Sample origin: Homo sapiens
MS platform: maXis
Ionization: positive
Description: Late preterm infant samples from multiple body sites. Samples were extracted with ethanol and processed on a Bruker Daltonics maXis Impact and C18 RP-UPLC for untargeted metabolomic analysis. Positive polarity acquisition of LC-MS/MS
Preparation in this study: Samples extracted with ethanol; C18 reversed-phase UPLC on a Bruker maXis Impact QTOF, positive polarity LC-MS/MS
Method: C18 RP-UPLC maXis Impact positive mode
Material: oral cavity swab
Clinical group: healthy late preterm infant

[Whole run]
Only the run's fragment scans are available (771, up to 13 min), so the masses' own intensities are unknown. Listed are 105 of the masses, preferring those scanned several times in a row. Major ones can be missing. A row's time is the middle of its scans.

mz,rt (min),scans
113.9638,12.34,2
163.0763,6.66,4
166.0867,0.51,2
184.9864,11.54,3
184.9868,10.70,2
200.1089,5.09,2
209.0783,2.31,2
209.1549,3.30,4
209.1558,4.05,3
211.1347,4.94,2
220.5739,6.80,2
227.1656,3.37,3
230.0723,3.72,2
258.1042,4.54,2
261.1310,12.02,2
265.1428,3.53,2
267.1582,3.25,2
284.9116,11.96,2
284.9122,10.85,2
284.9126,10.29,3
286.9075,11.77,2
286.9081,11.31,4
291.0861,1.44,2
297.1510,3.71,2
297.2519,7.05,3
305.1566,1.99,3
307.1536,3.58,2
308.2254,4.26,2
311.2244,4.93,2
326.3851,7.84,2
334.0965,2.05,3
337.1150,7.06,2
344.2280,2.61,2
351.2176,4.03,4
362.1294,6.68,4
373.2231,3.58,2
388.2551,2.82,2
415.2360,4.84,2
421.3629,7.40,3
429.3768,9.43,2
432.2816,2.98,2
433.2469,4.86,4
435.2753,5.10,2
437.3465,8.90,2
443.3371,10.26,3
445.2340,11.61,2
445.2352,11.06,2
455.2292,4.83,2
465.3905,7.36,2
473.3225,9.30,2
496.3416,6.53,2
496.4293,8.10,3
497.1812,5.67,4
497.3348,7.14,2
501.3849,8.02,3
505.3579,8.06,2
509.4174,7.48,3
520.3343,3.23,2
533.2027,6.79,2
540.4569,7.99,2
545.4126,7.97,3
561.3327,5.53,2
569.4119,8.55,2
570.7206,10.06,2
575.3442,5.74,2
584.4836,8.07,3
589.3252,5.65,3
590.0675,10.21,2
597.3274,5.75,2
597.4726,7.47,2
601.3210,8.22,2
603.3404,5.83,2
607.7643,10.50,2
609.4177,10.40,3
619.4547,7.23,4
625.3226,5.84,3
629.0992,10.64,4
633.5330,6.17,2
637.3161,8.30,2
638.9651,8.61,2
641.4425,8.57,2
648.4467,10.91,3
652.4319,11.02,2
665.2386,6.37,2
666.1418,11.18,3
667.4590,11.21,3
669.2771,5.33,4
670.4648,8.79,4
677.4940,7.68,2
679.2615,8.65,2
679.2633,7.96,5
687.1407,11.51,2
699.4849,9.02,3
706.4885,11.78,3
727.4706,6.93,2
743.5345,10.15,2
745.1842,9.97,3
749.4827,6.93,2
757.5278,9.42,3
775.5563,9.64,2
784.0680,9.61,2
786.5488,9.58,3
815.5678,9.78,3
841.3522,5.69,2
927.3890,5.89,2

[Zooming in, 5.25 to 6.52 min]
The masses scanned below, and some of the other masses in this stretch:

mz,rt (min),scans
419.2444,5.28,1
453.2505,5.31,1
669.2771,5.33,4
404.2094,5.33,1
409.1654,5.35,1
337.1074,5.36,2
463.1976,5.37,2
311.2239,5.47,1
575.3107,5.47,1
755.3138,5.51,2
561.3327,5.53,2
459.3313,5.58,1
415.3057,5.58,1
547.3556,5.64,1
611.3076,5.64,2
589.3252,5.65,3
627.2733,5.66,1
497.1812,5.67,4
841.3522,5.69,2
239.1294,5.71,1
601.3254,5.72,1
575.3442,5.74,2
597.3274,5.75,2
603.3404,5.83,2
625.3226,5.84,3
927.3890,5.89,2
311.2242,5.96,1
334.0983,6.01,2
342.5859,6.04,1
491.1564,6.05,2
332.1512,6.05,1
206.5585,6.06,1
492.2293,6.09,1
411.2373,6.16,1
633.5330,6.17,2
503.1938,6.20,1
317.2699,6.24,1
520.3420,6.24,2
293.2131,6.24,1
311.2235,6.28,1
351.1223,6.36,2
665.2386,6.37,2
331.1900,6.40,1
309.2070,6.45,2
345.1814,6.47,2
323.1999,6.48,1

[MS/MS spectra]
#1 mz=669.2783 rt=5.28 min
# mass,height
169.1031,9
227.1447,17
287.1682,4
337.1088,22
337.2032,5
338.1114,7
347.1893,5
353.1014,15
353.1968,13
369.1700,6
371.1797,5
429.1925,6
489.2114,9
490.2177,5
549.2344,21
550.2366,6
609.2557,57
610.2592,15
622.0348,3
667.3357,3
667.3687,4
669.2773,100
Ion formula probably C30H46NaO15+.
Peaks: 169.1031 C13H13+ | 227.1447 C16H19O+ | 287.1682 C18H23O3+ | 347.1893 C20H27O5+ | 369.1700 C20H26NaO5+ | 371.1797 C20H28NaO5+ | 429.1925 C22H30NaO7+ | 489.2114 C24H34NaO9+ (C6H12O6 lost) | 669.2773 C30H46NaO15+ precursor

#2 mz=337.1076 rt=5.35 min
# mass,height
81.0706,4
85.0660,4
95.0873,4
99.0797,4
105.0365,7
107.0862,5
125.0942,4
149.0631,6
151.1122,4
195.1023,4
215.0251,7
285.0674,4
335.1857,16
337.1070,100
Ion formula probably C18H18NaO5+. This scan alone may not settle the call.

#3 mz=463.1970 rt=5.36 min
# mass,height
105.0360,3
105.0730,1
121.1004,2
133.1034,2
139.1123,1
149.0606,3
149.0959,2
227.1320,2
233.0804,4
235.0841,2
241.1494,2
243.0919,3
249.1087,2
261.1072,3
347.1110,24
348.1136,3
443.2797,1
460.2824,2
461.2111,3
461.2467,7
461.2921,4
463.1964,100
Ion formula probably C22H32NaO9+. This scan alone may not settle the call.
Peaks: 133.1034 C10H13+ | 139.1123 C9H15O+ | 149.0606 C9H9O2+ | 235.0841 C9H15O7+ | 249.1087 C12H18NaO4+ | 347.1110 C16H20NaO7+ (C6H12O2 lost) | 463.1964 C22H32NaO9+ precursor

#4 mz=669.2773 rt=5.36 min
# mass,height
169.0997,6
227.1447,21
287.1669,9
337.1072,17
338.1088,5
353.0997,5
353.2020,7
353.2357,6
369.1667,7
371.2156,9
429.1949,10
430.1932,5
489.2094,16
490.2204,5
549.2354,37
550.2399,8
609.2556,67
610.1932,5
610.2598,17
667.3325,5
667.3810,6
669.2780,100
C30H46NaO15+; most likely C30H46O15 as [M+Na]+. No structure assigned. This scan alone may not settle the call.
Peaks: 227.1447 C16H19O+ | 287.1669 C18H23O3+ | 353.2357 C20H33O5+ | 369.1667 C20H26NaO5+ | 489.2094 C24H34NaO9+ (C6H12O6 lost) | 669.2780 C30H46NaO15+ precursor

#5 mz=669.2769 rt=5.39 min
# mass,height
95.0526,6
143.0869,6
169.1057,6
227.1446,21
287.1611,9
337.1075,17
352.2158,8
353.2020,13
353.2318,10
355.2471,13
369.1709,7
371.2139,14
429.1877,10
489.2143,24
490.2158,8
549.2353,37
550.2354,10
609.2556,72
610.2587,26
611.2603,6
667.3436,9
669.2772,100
C30H46NaO15+; most likely C30H46O15 as [M+Na]+. No structure assigned.
Peaks: 143.0869 C11H11+ | 227.1446 C16H19O+ | 287.1611 C16H24NaO3+ | 369.1709 C20H26NaO5+ | 429.1877 C22H30NaO7+ | 489.2143 C24H34NaO9+ (C6H12O6 lost) | 669.2772 C30H46NaO15+ precursor

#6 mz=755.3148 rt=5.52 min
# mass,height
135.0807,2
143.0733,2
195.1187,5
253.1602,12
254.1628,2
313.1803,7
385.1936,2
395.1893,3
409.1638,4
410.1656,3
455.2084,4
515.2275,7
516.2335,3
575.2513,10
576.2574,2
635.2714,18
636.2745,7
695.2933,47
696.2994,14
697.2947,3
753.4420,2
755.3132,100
Ion formula probably C34H52NaO17+.
Peaks: 135.0807 C9H11O+ | 195.1187 C15H15+ | 755.3132 C34H52NaO17+ precursor

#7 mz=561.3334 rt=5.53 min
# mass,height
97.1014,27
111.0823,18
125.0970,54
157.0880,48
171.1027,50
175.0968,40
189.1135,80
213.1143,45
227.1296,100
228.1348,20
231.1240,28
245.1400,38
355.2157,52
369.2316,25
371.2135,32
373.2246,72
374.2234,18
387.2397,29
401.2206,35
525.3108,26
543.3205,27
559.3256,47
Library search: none. Formula candidates: C34H45N2O5+ 0.18. Neutral losses: H2O to 543.3205, 2 H2O to 525.3108. Small ions: 97.1014 C7H13+.

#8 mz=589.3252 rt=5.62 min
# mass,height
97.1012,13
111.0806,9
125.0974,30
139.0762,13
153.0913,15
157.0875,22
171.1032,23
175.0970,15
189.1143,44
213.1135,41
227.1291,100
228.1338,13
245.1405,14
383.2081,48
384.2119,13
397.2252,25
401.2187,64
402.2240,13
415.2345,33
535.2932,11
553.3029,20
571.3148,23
Ion formula probably C29H49O12+. Another ion of the same compound would help confirm this.
Peaks: 97.1012 C7H13+ | 111.0806 C7H11O+ | 125.0974 C8H13O+ | 139.0762 C8H11O2+ | 153.0913 C9H13O2+ | 157.0875 C8H13O3+ | 171.1032 C9H15O3+ | 175.0970 C8H15O4+ | 189.1143 C9H17O4+ | 213.1135 C11H17O4+ | 227.1291 C12H19O4+ | 245.1405 C12H21O5+ | 383.2081 C20H31O7+ | 397.2252 C21H33O7+ (C8H16O5 lost) | 401.2187 C20H33O8+ (C9H16O4 lost) | 415.2345 C21H35O8+ (C8H14O4 lost) | 535.2932 C29H43O9+ (3 H2O lost) | 553.3029 C29H45O10+ (2 H2O lost) | 571.3148 C29H47O11+ (H2O lost)

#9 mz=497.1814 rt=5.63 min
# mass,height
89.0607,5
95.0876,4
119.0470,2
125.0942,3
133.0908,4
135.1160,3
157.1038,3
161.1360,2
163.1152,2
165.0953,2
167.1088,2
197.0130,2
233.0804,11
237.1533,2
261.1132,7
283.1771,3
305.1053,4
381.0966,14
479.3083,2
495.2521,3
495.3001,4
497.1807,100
Ion formula probably C25H30NaO9+. This scan alone may not settle the call.
Peaks: 89.0607 C4H9O2+ | 95.0876 C7H11+ | 119.0470 C6H8NaO+ | 125.0942 C6H14NaO+ | 167.1088 C10H15O2+ | 305.1053 C16H17O6+ (C9H13NaO3 lost) | 381.0966 C19H18NaO7+ (C6H12O2 lost) | 497.1807 C25H30NaO9+ precursor

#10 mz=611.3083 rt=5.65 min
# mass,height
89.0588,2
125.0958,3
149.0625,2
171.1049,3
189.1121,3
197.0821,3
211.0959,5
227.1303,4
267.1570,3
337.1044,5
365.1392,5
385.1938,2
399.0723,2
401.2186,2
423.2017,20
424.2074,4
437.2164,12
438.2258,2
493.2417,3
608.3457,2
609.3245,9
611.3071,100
Ion formula probably C29H48NaO12+.
Peaks: 89.0588 C4H9O2+ | 189.1121 C9H17O4+ | 197.0821 C10H13O4+ | 227.1303 C12H19O4+ | 365.1392 C13H26NaO10+ | 611.3071 C29H48NaO12+ precursor

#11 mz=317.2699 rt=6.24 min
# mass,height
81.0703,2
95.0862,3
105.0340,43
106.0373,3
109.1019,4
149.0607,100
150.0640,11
C18H37O4+; most likely C18H36O4 as [M+H]+. No structure assigned.

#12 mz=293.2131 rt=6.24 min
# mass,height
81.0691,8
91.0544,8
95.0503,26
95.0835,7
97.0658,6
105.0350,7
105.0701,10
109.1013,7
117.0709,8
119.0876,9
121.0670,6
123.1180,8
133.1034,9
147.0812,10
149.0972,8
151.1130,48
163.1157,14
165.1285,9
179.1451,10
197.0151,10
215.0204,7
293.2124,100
Composition C18H29O3+; not identified further. This scan alone may not settle the call.
Peaks: 81.0691 C6H9+ | 91.0544 C7H7+ | 95.0503 C6H7O+ (C12H22O2 lost) | 97.0658 C6H9O+ (C12H20O2 lost) | 105.0350 C7H5O+ (C11H24O2 lost) | 105.0701 C8H9+ (C10H20O3 lost) | 109.1013 C8H13+ (C10H16O3 lost) | 117.0709 C9H9+ (C9H20O3 lost) | 119.0876 C9H11+ (C9H18O3 lost) | 121.0670 C8H9O+ (C10H20O2 lost) | 123.1180 C9H15+ (C9H14O3 lost) | 133.1034 C10H13+ (C8H16O3 lost) | 147.0812 C10H11O+ (C8H18O2 lost) | 149.0972 C10H13O+ (C8H16O2 lost) | 151.1130 C10H15O+ (C8H14O2 lost) | 165.1285 C11H17O+ (C7H12O2 lost) | 179.1451 C12H19O+ (C6H10O2 lost) | 293.2124 C18H29O3+ precursor

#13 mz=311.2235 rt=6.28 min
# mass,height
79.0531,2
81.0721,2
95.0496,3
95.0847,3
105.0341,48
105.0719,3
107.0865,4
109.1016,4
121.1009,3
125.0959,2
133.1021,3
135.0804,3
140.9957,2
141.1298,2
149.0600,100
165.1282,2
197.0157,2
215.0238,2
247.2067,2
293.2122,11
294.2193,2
C18H31O4+; most likely C18H30O4 as [M+H]+. No structure assigned.
Peaks: 105.0341 C7H5O+ | 107.0865 C8H11+ | 109.1016 C8H13+ | 149.0600 C9H9O2+ | 293.2122 C18H29O3+ (H2O lost)

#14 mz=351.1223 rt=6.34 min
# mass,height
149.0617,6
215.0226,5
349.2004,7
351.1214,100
Composition C21H19O5+; not identified further. This scan alone may not settle the call.

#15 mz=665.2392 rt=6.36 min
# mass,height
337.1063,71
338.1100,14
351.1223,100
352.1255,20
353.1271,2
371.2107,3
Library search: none. Formula candidates: C39H37O10+ 0.14.

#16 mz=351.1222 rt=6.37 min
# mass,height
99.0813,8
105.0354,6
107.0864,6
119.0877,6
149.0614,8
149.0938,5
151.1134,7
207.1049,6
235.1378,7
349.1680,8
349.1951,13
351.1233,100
Composition C21H19O5+; not identified further. This scan alone may not settle the call.

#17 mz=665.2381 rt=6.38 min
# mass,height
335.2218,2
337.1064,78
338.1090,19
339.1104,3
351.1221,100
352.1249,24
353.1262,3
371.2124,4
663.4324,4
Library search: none. Formula candidates: C39H37O10+ 0.19.

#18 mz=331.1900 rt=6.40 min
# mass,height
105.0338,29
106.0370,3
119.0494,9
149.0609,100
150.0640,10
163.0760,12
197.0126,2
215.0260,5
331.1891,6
Tentatively 2-(2-heptoxyethoxy)ethyl benzoate, CCCCCCCOCCOCCOC(=O)c1ccccc1 (C18H28O4, [M+Na]+).
Peaks: 105.0338 C7H5O+ | 119.0494 C8H7O+ | 149.0609 C9H9O2+ (C9H19NaO2 lost) | 163.0760 C10H11O2+ (C8H17NaO2 lost) | 331.1891 C18H28NaO4+ precursor
Candidates for C18H28O4 [M+Na]+, with the chance of each: 58% 2-(2-heptoxyethoxy)ethyl benzoate, CCCCCCCOCCOCCOC(=O)c1ccccc1 | 42% none of these

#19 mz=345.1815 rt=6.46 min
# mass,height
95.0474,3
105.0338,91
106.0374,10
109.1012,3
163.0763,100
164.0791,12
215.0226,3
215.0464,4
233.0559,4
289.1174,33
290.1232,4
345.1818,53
C15H31NaO5P+; most likely C15H31O5P as [M+Na]+. No structure assigned. Class: Organic phosphonic acids and derivatives. This scan alone may not settle the call.
Peaks: 105.0338 C7H5O+ | 163.0763 C10H11O2+ | 233.0559 C7H15NaO5P+ (C8H16 lost) | 289.1174 C11H23NaO5P+ (C4H8 lost) | 345.1818 C15H31NaO5P+ precursor
Candidates for C15H31O5P [M+Na]+, with the chance of each: 33% butyl 3-dibutoxyphosphorylpropanoate, CCCCOC(=O)CCP(=O)(OCCCC)OCCCC | 5% butyl 2-dibutoxyphosphorylpropanoate, CCCCOC(=O)C(C)P(=O)(OCCCC)OCCCC | 62% none of these

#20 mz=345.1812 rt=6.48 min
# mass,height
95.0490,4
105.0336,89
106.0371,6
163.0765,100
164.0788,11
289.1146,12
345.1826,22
C15H31NaO5P+; most likely C15H31O5P as [M+Na]+. No structure assigned. Class: Organic phosphonic acids and derivatives. This scan alone may not settle the call.
Peaks: 105.0336 C7H5O+ | 163.0765 C10H11O2+ | 345.1826 C15H31NaO5P+ precursor
Candidates for C15H31O5P [M+Na]+, with the chance of each: 33% butyl 3-dibutoxyphosphorylpropanoate, CCCCOC(=O)CCP(=O)(OCCCC)OCCCC | 5% butyl 2-dibutoxyphosphorylpropanoate, CCCCOC(=O)C(C)P(=O)(OCCCC)OCCCC | 62% none of these

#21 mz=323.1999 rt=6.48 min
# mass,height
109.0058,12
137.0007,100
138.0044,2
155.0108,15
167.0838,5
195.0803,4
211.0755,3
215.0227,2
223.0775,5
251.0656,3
Elutes with scan 19, and the two masses fit one molecule, C15H31O5P, as [M+Na]+ there and [M+H]+ here. Likely butyl 3-dibutoxyphosphorylpropanoate, CCCCOC(=O)CCP(=O)(OCCCC)OCCCC (C15H31O5P, [M+H]+). Class: Organic phosphonic acids and derivatives.
Peaks: 109.0058 C2H6O3P+ | 137.0007 C3H6O4P+ (C12H26O lost) | 155.0108 C3H8O5P+ (C12H24 lost) | 167.0838 C6H16O3P+ (C9H16O2 lost) | 195.0803 C7H16O4P+ (C8H16O lost)
Candidates for C15H31O5P [M+H]+, with the chance of each: 71% butyl 3-dibutoxyphosphorylpropanoate, CCCCOC(=O)CCP(=O)(OCCCC)OCCCC | 29% none of these

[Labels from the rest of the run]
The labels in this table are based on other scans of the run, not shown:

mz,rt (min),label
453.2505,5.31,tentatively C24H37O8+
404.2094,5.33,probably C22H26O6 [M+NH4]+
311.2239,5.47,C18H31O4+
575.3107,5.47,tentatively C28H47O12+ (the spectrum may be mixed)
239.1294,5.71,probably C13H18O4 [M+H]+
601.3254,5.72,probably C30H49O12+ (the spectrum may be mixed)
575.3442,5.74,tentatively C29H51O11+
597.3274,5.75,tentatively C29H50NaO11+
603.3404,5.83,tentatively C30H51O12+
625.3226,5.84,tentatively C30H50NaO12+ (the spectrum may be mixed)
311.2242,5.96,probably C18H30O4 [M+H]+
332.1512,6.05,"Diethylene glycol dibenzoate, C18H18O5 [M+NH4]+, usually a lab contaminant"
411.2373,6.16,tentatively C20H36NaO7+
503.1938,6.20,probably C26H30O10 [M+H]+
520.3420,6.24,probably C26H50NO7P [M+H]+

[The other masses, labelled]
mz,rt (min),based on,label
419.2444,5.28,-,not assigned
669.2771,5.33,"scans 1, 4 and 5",probably C30H46O15 [M+Na]+
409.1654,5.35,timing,probably [M+Na]+ of the molecule that gives 404.2094 (C22H26O6)
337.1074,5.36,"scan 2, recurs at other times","tentatively C18H18NaO5+ (perhaps background, or a peak's tail)"
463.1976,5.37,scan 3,tentatively C22H32NaO9+
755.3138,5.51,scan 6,tentatively C34H52NaO17+
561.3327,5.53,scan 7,not assigned
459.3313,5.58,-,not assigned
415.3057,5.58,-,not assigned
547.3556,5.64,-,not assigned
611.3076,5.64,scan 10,tentatively C29H48NaO12+
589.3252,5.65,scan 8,tentatively C29H49O12+
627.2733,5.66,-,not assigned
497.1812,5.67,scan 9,tentatively C25H30NaO9+
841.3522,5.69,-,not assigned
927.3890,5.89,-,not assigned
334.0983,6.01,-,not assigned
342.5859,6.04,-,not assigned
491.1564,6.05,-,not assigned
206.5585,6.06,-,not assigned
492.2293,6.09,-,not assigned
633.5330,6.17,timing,probably [2M+H]+ of the molecule that gives 317.2699 (C18H36O4)
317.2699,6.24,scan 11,probably C18H36O4 [M+H]+
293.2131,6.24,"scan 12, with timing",probably [M+H-H2O]+ of the molecule that gives 311.2235 (C18H30O4)
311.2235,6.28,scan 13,probably C18H30O4 [M+H]+
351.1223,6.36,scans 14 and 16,probably C21H19O5+
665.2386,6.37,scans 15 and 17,not assigned
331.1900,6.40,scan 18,"tentatively 2-(2-heptoxyethoxy)ethyl benzoate, C18H28O4 [M+Na]+, usually a lab contaminant"
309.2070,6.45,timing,"probably [M+H]+ of the molecule that gives 331.1900 (tentatively 2-(2-heptoxyethoxy)ethyl benzoate), usually a lab contaminant"
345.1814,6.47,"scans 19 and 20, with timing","probably [M+Na]+ of the molecule that gives 323.1999 (likely butyl 3-dibutoxyphosphorylpropanoate), usually a lab contaminant"
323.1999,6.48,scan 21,"likely butyl 3-dibutoxyphosphorylpropanoate, C15H31O5P [M+H]+, usually a lab contaminant"

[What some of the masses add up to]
- At 5.33 min, 2 masses probably come from one molecule, C22H26O6: 404.2094 [M+NH4]+ and 409.1654 [M+Na]+.
- At 6.24 min, 2 masses probably come from one molecule, C18H36O4: 317.2699 [M+H]+ and 633.5330 [2M+H]+.
- At 6.28 min, 2 masses probably come from one molecule, C18H30O4: 311.2235 [M+H]+ and 293.2131 [M+H-H2O]+.
- At 6.40 min, 2 masses probably come from one molecule, tentatively 2-(2-heptoxyethoxy)ethyl benzoate (C18H28O4), usually a lab contaminant: 331.1900 [M+Na]+ and 309.2070 [M+H]+.
- At 6.48 min, 2 masses probably come from one molecule, likely butyl 3-dibutoxyphosphorylpropanoate (C15H31O5P), usually a lab contaminant: 323.1999 [M+H]+ and 345.1814 [M+Na]+.